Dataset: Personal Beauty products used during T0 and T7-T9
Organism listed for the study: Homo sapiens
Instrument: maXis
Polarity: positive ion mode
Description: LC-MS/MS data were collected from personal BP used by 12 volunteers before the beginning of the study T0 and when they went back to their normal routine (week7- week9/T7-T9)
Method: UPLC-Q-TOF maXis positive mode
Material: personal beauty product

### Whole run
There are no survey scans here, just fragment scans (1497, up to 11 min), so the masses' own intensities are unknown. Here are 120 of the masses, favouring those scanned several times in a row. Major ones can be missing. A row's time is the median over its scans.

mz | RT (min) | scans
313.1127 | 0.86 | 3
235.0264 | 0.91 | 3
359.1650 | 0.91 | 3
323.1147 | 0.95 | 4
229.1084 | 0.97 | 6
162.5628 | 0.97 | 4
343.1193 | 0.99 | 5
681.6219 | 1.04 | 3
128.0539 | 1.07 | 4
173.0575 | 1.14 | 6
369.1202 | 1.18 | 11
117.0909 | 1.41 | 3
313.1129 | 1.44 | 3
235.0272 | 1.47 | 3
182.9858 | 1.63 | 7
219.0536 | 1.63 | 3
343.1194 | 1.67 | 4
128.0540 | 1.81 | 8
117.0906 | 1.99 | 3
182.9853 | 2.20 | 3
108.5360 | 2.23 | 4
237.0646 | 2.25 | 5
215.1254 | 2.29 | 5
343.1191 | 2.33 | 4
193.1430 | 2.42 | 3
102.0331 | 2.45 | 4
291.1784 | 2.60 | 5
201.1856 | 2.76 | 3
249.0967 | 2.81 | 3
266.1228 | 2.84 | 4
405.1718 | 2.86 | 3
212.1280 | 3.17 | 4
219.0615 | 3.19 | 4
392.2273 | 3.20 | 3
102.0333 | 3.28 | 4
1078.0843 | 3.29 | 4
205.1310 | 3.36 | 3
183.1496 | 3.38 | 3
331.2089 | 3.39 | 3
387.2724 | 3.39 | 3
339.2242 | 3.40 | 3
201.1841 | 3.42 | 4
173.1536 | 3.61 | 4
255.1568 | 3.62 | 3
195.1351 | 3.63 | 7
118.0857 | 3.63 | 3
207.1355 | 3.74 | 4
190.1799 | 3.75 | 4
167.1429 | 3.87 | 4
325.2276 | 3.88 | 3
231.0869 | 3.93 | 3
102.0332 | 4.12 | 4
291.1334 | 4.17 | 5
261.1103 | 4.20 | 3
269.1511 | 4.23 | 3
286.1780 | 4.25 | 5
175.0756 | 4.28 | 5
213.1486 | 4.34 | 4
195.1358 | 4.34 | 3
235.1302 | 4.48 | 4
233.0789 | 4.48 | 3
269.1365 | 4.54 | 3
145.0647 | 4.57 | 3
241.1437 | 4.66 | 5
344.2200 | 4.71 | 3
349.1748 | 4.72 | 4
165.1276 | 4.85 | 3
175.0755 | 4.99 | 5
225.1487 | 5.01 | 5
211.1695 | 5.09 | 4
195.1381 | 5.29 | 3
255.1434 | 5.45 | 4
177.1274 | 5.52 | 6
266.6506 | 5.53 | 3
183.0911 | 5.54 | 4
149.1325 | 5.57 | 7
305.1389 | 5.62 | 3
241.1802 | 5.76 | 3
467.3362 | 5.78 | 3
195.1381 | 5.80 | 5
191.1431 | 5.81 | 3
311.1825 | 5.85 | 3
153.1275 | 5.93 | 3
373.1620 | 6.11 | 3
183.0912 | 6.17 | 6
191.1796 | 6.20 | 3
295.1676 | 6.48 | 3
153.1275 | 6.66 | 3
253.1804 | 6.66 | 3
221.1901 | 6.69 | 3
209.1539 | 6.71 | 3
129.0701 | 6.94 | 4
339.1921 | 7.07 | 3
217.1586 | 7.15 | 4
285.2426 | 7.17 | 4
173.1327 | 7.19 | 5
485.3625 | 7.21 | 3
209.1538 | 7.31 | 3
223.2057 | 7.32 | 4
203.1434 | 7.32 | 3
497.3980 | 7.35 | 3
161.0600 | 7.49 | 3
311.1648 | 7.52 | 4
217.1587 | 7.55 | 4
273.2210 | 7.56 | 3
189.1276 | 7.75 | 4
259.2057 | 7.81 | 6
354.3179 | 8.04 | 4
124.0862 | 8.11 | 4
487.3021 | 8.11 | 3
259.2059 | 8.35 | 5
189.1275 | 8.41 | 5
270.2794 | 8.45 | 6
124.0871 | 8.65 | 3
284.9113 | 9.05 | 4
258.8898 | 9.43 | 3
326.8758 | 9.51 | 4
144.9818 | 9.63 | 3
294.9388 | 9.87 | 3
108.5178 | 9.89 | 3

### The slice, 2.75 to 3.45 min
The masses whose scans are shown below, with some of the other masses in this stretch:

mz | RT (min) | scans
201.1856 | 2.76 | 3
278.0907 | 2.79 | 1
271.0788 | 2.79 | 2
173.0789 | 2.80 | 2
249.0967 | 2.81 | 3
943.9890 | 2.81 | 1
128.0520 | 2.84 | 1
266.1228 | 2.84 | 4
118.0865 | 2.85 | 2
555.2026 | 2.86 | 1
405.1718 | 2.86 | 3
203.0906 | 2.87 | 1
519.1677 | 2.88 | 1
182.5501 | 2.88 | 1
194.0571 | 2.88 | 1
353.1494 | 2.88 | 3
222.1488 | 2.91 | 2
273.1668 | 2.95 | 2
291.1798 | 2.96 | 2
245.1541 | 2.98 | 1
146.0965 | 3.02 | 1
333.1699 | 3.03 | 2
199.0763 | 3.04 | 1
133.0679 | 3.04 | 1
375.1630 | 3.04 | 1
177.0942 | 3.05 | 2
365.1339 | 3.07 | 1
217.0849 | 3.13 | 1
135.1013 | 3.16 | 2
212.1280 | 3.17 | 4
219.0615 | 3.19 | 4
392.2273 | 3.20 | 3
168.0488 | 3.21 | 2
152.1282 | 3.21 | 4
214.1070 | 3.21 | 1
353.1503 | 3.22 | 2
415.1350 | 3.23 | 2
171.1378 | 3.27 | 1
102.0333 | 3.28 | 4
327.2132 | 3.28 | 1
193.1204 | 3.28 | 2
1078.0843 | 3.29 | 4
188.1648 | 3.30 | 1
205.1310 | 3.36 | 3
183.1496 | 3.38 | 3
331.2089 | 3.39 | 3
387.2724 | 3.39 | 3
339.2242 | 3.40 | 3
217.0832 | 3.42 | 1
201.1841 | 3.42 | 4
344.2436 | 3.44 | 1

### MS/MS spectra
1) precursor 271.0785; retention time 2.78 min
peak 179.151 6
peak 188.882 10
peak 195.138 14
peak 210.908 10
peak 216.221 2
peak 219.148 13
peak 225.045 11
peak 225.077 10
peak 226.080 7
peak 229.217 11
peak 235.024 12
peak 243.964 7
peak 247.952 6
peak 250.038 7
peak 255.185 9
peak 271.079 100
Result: Ion formula C10H16NaO7+; adduct and structure open. This ion alone may not settle the call.

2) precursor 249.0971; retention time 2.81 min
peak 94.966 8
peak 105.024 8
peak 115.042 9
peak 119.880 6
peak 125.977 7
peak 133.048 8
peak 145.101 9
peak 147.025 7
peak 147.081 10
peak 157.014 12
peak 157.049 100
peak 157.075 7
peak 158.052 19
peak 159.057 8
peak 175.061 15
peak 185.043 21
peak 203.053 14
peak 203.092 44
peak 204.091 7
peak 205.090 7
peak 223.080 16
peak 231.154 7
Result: Losses from the precursor: CH2O2 to 203.092. C10H17O7+; most likely C10H16O7 as [M+H]+. No structure assigned. A better scan would help confirm this. Estimated probability 0.71.
Possible structures for C10H16O7 [M+H]+ (probability):
- 5-ethoxy-3-ethoxycarbonyl-3-hydroxy-5-oxopentanoic acid, CCOC(=O)CC(O)(CC(=O)O)C(=O)OCC 0.13
- CCOC(=O)CC(O)(CC(=O)OCC)C(=O)O 0.03
- none of these 0.84

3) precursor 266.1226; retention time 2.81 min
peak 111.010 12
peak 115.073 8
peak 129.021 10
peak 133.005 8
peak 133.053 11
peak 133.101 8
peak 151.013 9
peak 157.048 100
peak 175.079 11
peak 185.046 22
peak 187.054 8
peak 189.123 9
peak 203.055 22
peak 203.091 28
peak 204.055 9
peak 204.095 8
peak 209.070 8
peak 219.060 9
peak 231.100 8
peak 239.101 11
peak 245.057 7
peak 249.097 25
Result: Elutes with scan 2, and together they fit one molecule, C10H16O7, as [M+H]+ there and [M+NH4]+ here. Going by this scan only: Losses from the precursor: NH3 to 249.097. Fragments with one fitting formula: 133.101 C10H13+.

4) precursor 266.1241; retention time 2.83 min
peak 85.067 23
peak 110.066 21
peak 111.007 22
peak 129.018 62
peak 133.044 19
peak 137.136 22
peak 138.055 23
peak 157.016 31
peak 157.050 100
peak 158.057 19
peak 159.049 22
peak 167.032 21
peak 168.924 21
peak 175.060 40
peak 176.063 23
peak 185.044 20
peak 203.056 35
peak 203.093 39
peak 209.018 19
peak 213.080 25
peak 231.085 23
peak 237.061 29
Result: Comes out with scan 2, and together they fit one molecule, C10H16O7, as [M+H]+ there and [M+NH4]+ here. The ion is then C10H20NO7+.

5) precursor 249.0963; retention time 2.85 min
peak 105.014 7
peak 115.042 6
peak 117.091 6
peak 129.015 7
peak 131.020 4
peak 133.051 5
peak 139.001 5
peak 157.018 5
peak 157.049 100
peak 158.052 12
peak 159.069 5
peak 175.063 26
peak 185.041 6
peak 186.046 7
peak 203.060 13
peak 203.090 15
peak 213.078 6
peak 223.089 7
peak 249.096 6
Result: Losses from the precursor: CH2O2 to 203.090. C10H17O7+; most likely C10H16O7 as [M+H]+. No structure assigned. A better scan would help confirm this. Estimated probability 0.71.
Possible structures for C10H16O7 [M+H]+ (probability):
- 5-ethoxy-3-ethoxycarbonyl-3-hydroxy-5-oxopentanoic acid, CCOC(=O)CC(O)(CC(=O)O)C(=O)OCC 0.13
- CCOC(=O)CC(O)(CC(=O)OCC)C(=O)O 0.03
- none of these 0.84

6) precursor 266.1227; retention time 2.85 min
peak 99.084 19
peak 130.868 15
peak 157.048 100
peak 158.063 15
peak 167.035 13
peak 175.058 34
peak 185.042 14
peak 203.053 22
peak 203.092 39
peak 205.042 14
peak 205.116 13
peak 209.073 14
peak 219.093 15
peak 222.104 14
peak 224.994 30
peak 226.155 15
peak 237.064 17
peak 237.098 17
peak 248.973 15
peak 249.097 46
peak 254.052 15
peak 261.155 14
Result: Elutes with scan 2, and together they fit one molecule, C10H16O7, as [M+H]+ there and [M+NH4]+ here. The ion is then C10H20NO7+.

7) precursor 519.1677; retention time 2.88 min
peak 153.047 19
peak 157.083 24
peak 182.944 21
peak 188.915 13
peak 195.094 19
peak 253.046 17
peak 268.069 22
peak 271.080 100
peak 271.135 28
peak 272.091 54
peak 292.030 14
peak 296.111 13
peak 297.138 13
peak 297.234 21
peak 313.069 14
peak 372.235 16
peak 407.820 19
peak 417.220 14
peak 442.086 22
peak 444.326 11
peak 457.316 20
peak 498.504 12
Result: Elutes with scan 2, and the two masses fit one molecule, C10H16O7, as [M+H]+ there and [2M+Na]+ here. So this ion is probably C20H32NaO14+.

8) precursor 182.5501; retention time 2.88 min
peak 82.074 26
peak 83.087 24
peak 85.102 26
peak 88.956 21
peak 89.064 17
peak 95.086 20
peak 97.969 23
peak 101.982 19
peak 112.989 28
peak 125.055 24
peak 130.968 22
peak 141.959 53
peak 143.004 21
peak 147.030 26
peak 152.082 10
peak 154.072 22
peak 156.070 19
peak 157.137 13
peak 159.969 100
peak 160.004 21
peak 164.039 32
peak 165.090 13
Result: Unknown.

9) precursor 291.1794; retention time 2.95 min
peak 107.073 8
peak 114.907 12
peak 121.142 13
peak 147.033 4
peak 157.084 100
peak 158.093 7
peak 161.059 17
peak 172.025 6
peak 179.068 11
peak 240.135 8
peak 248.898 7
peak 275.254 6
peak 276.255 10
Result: Ranked ion formulas (unconfirmed): C15H23N4O2+ 0.08.

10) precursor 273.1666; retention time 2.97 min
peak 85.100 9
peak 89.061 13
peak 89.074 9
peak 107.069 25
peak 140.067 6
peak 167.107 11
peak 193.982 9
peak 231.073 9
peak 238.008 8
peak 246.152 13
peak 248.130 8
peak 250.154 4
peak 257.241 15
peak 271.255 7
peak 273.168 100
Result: Fragments with one fitting formula: 107.069 C4H11O3+, 89.061 C4H9O2+, 85.100 C6H13+.

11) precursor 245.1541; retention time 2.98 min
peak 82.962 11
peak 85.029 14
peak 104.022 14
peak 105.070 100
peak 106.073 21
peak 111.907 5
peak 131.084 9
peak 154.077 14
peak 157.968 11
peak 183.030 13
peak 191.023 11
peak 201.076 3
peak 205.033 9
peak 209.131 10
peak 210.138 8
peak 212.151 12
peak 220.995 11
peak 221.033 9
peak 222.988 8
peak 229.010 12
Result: Fragments with one fitting formula: 105.070 C8H9+, 85.029 C4H5O2+. Ranked ion formulas (unconfirmed): C16H21O2+ 0.29.

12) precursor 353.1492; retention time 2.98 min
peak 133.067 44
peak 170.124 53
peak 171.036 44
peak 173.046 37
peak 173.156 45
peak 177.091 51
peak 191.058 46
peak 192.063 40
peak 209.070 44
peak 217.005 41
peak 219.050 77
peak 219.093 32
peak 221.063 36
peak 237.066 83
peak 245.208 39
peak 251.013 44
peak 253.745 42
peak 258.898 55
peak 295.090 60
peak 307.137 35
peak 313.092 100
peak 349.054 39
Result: Ion formula probably C20H21N2O4+. A better scan would help confirm this. Much of the strong signal is not assigned to this ion.

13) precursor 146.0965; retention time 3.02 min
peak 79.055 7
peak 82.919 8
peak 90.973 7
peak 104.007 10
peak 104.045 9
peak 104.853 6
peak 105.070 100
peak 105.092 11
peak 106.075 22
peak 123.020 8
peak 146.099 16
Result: Ion formula C10H12N+; adduct and structure open. Estimated probability 0.92.

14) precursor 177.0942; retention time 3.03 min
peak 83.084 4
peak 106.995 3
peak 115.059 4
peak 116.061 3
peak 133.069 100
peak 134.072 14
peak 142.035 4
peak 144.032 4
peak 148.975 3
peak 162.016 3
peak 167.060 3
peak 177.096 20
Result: Ion formula probably C8H17O2S+. Estimated probability 0.58.
Possible structures for C8H16O2S [M+H]+ (probability):
- 2-(1,3-dioxolan-2-yl)pentane-3-thiol, CCC(S)C(C)C1OCCO1 0.08
- 5-(1,3-dioxolan-2-yl)pentane-1-thiol, SCCCCCC1OCCO1 0.07
- C=COCCSCCCCO (in silico) 0.04
- none of these 0.81

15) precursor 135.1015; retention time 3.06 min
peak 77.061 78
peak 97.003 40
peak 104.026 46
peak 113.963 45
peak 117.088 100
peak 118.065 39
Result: Ion formula C6H15O3+; adduct and structure open. A better scan would help confirm this.

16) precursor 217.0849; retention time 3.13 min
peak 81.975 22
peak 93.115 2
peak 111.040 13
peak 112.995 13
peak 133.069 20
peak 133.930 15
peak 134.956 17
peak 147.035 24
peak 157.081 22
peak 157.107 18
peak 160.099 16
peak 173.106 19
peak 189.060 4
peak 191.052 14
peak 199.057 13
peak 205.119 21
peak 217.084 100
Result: Ion formula probably C11H14NaO3+. This ion alone may not settle the call. Much of the strong signal is not assigned to this ion.

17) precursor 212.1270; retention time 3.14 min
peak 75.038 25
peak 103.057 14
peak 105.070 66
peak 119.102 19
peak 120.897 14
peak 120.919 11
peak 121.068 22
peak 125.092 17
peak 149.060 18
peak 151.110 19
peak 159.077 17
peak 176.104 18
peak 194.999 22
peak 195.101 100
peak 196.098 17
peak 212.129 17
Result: Ion formula C11H18NO3+; adduct and structure open. Estimated probability 0.90.

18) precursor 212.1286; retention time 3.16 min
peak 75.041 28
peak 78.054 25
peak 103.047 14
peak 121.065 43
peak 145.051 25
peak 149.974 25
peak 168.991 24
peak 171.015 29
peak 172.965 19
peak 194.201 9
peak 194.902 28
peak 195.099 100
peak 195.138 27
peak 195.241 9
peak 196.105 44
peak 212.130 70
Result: Losses from the precursor: C3H9NO2 to 121.065. Fragments with one fitting formula: 78.054 C2H8NO2+.

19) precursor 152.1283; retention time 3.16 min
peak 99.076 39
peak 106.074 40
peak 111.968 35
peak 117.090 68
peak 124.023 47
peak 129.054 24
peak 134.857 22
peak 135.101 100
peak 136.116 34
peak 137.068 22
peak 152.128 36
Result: Losses from the precursor: NH3 to 135.101, H2O + NH3 to 117.090. Ion formula probably C6H18NO3+. A better scan would help confirm this. Much of the strong signal is not assigned to this ion.

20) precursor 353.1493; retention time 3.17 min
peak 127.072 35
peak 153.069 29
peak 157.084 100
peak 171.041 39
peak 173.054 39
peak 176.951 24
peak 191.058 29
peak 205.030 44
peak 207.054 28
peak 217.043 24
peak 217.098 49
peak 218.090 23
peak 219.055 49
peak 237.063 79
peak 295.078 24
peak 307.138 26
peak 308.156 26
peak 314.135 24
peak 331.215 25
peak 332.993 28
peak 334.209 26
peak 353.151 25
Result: Ion formula probably C20H21N2O4+. A better scan would help confirm this.

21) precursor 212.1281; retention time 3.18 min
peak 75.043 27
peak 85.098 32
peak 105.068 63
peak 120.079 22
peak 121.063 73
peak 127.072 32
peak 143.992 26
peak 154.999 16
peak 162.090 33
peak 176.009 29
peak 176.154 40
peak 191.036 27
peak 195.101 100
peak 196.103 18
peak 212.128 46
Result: Losses from the precursor: NH3 to 195.101. Fragments: 195.101 C11H15O3+, 162.090 C10H12NO+, 75.043 C3H7O2+. C11H18NO3+; most likely C11H17NO3 as [M+H]+. No structure assigned. Much of the strong signal is not assigned to this ion.

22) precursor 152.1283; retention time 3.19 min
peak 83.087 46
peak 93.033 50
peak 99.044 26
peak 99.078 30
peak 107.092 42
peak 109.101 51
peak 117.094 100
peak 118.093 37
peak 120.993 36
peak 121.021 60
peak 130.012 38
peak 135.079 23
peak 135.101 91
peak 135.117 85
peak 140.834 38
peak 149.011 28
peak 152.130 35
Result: Losses from the precursor: NH3 to 135.101. Ion formula probably C6H18NO3+. A better scan would help confirm this. Much of the strong signal is not assigned to this ion.

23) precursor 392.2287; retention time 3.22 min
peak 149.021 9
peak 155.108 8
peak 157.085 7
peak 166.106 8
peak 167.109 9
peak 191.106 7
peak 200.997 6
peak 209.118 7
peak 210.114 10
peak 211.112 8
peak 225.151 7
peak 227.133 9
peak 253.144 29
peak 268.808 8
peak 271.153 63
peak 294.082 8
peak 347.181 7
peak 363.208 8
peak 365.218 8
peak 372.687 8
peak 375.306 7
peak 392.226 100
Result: Losses from the precursor: HCN to 365.218. Fragments with one fitting formula: 155.108 C9H15O2+.

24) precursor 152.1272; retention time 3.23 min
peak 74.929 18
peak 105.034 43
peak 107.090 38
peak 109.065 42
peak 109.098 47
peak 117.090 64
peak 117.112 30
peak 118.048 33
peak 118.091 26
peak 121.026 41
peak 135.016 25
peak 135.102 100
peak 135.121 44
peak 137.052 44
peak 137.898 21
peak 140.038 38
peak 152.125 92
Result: Losses from the precursor: H2O + NH3 to 117.090. Fragments with one fitting formula: 135.102 C6H15O3+.

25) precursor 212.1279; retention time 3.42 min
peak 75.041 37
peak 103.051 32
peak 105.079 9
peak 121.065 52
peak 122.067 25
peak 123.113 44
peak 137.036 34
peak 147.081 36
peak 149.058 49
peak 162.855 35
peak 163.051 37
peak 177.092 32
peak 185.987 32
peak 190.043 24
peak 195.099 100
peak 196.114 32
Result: Losses from the precursor: H2O + NH3 to 177.092, C3H9NO2 to 121.065. Peaks explained: 177.092 C11H13O2+, 147.081 C10H11O+, 121.065 C8H9O+. Ion formula probably C11H18NO3+. Much of the strong signal is not assigned to this ion.

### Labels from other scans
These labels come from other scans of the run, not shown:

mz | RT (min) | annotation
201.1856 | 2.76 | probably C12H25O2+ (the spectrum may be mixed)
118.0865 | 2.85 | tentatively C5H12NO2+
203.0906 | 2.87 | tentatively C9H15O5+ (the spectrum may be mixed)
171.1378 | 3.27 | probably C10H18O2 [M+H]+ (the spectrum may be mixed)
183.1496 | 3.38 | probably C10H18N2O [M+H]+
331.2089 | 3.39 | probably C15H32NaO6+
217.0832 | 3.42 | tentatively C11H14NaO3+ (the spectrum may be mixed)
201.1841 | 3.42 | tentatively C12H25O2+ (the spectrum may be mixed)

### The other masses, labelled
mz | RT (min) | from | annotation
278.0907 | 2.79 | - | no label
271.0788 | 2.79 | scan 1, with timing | probably [M+Na]+ of the molecule that gives 249.0967 (C10H16O7)
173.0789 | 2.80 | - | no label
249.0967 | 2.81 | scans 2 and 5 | probably C10H16O7 [M+H]+
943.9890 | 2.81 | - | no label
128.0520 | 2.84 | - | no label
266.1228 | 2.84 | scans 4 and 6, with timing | probably [M+NH4]+ of the molecule that gives 249.0967 (C10H16O7)
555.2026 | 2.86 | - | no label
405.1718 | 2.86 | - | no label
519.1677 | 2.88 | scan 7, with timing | probably [2M+Na]+ of the molecule that gives 249.0967 (C10H16O7)
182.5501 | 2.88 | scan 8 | no label
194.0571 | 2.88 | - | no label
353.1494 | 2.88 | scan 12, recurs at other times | tentatively C20H21N2O4+ (the spectrum may be mixed) (perhaps background, or a peak's tail)
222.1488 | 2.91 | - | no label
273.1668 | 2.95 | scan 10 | no label
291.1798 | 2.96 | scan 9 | no label
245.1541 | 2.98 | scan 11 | no label
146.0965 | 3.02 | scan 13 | C10H12N+
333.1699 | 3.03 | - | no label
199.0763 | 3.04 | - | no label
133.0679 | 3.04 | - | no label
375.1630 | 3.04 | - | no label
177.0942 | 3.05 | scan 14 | tentatively C8H17O2S+
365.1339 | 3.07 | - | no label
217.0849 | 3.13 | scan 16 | tentatively C11H14NaO3+ (the spectrum may be mixed)
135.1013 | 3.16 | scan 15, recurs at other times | probably C6H15O3+ (perhaps background, or a peak's tail)
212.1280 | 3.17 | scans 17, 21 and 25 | probably C11H17NO3 [M+H]+ (the spectrum may be mixed)
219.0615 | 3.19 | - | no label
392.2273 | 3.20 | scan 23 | no label
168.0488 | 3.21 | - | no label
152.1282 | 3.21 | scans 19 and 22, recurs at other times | tentatively C6H18NO3+ (the spectrum may be mixed) (perhaps background, or a peak's tail)
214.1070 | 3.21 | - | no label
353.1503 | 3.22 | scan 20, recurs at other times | tentatively C20H21N2O4+ (perhaps background, or a peak's tail)
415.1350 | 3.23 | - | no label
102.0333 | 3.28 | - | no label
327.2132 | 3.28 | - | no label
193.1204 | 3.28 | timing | probably [M+Na]+ of the molecule that gives 171.1378 (C10H18O2)
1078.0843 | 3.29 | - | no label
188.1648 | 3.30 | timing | probably [M+NH4]+ of the molecule that gives 171.1378 (C10H18O2)
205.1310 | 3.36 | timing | probably [M+Na]+ of the molecule that gives 183.1496 (C10H18N2O)
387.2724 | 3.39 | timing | probably [2M+Na]+ of the molecule that gives 183.1496 (C10H18N2O)
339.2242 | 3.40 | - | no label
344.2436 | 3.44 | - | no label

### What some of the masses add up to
- At 2.81 min, 4 masses probably come from one molecule, C10H16O7: 249.0967 [M+H]+, 271.0788 [M+Na]+, 266.1228 [M+NH4]+ and 519.1677 [2M+Na]+.
- At 3.27 min, 3 masses probably come from one molecule, C10H18O2: 171.1378 [M+H]+, 193.1204 [M+Na]+ and 188.1648 [M+NH4]+.
- At 3.38 min, 3 masses probably come from one molecule, C10H18N2O: 183.1496 [M+H]+, 205.1310 [M+Na]+ and 387.2724 [2M+Na]+.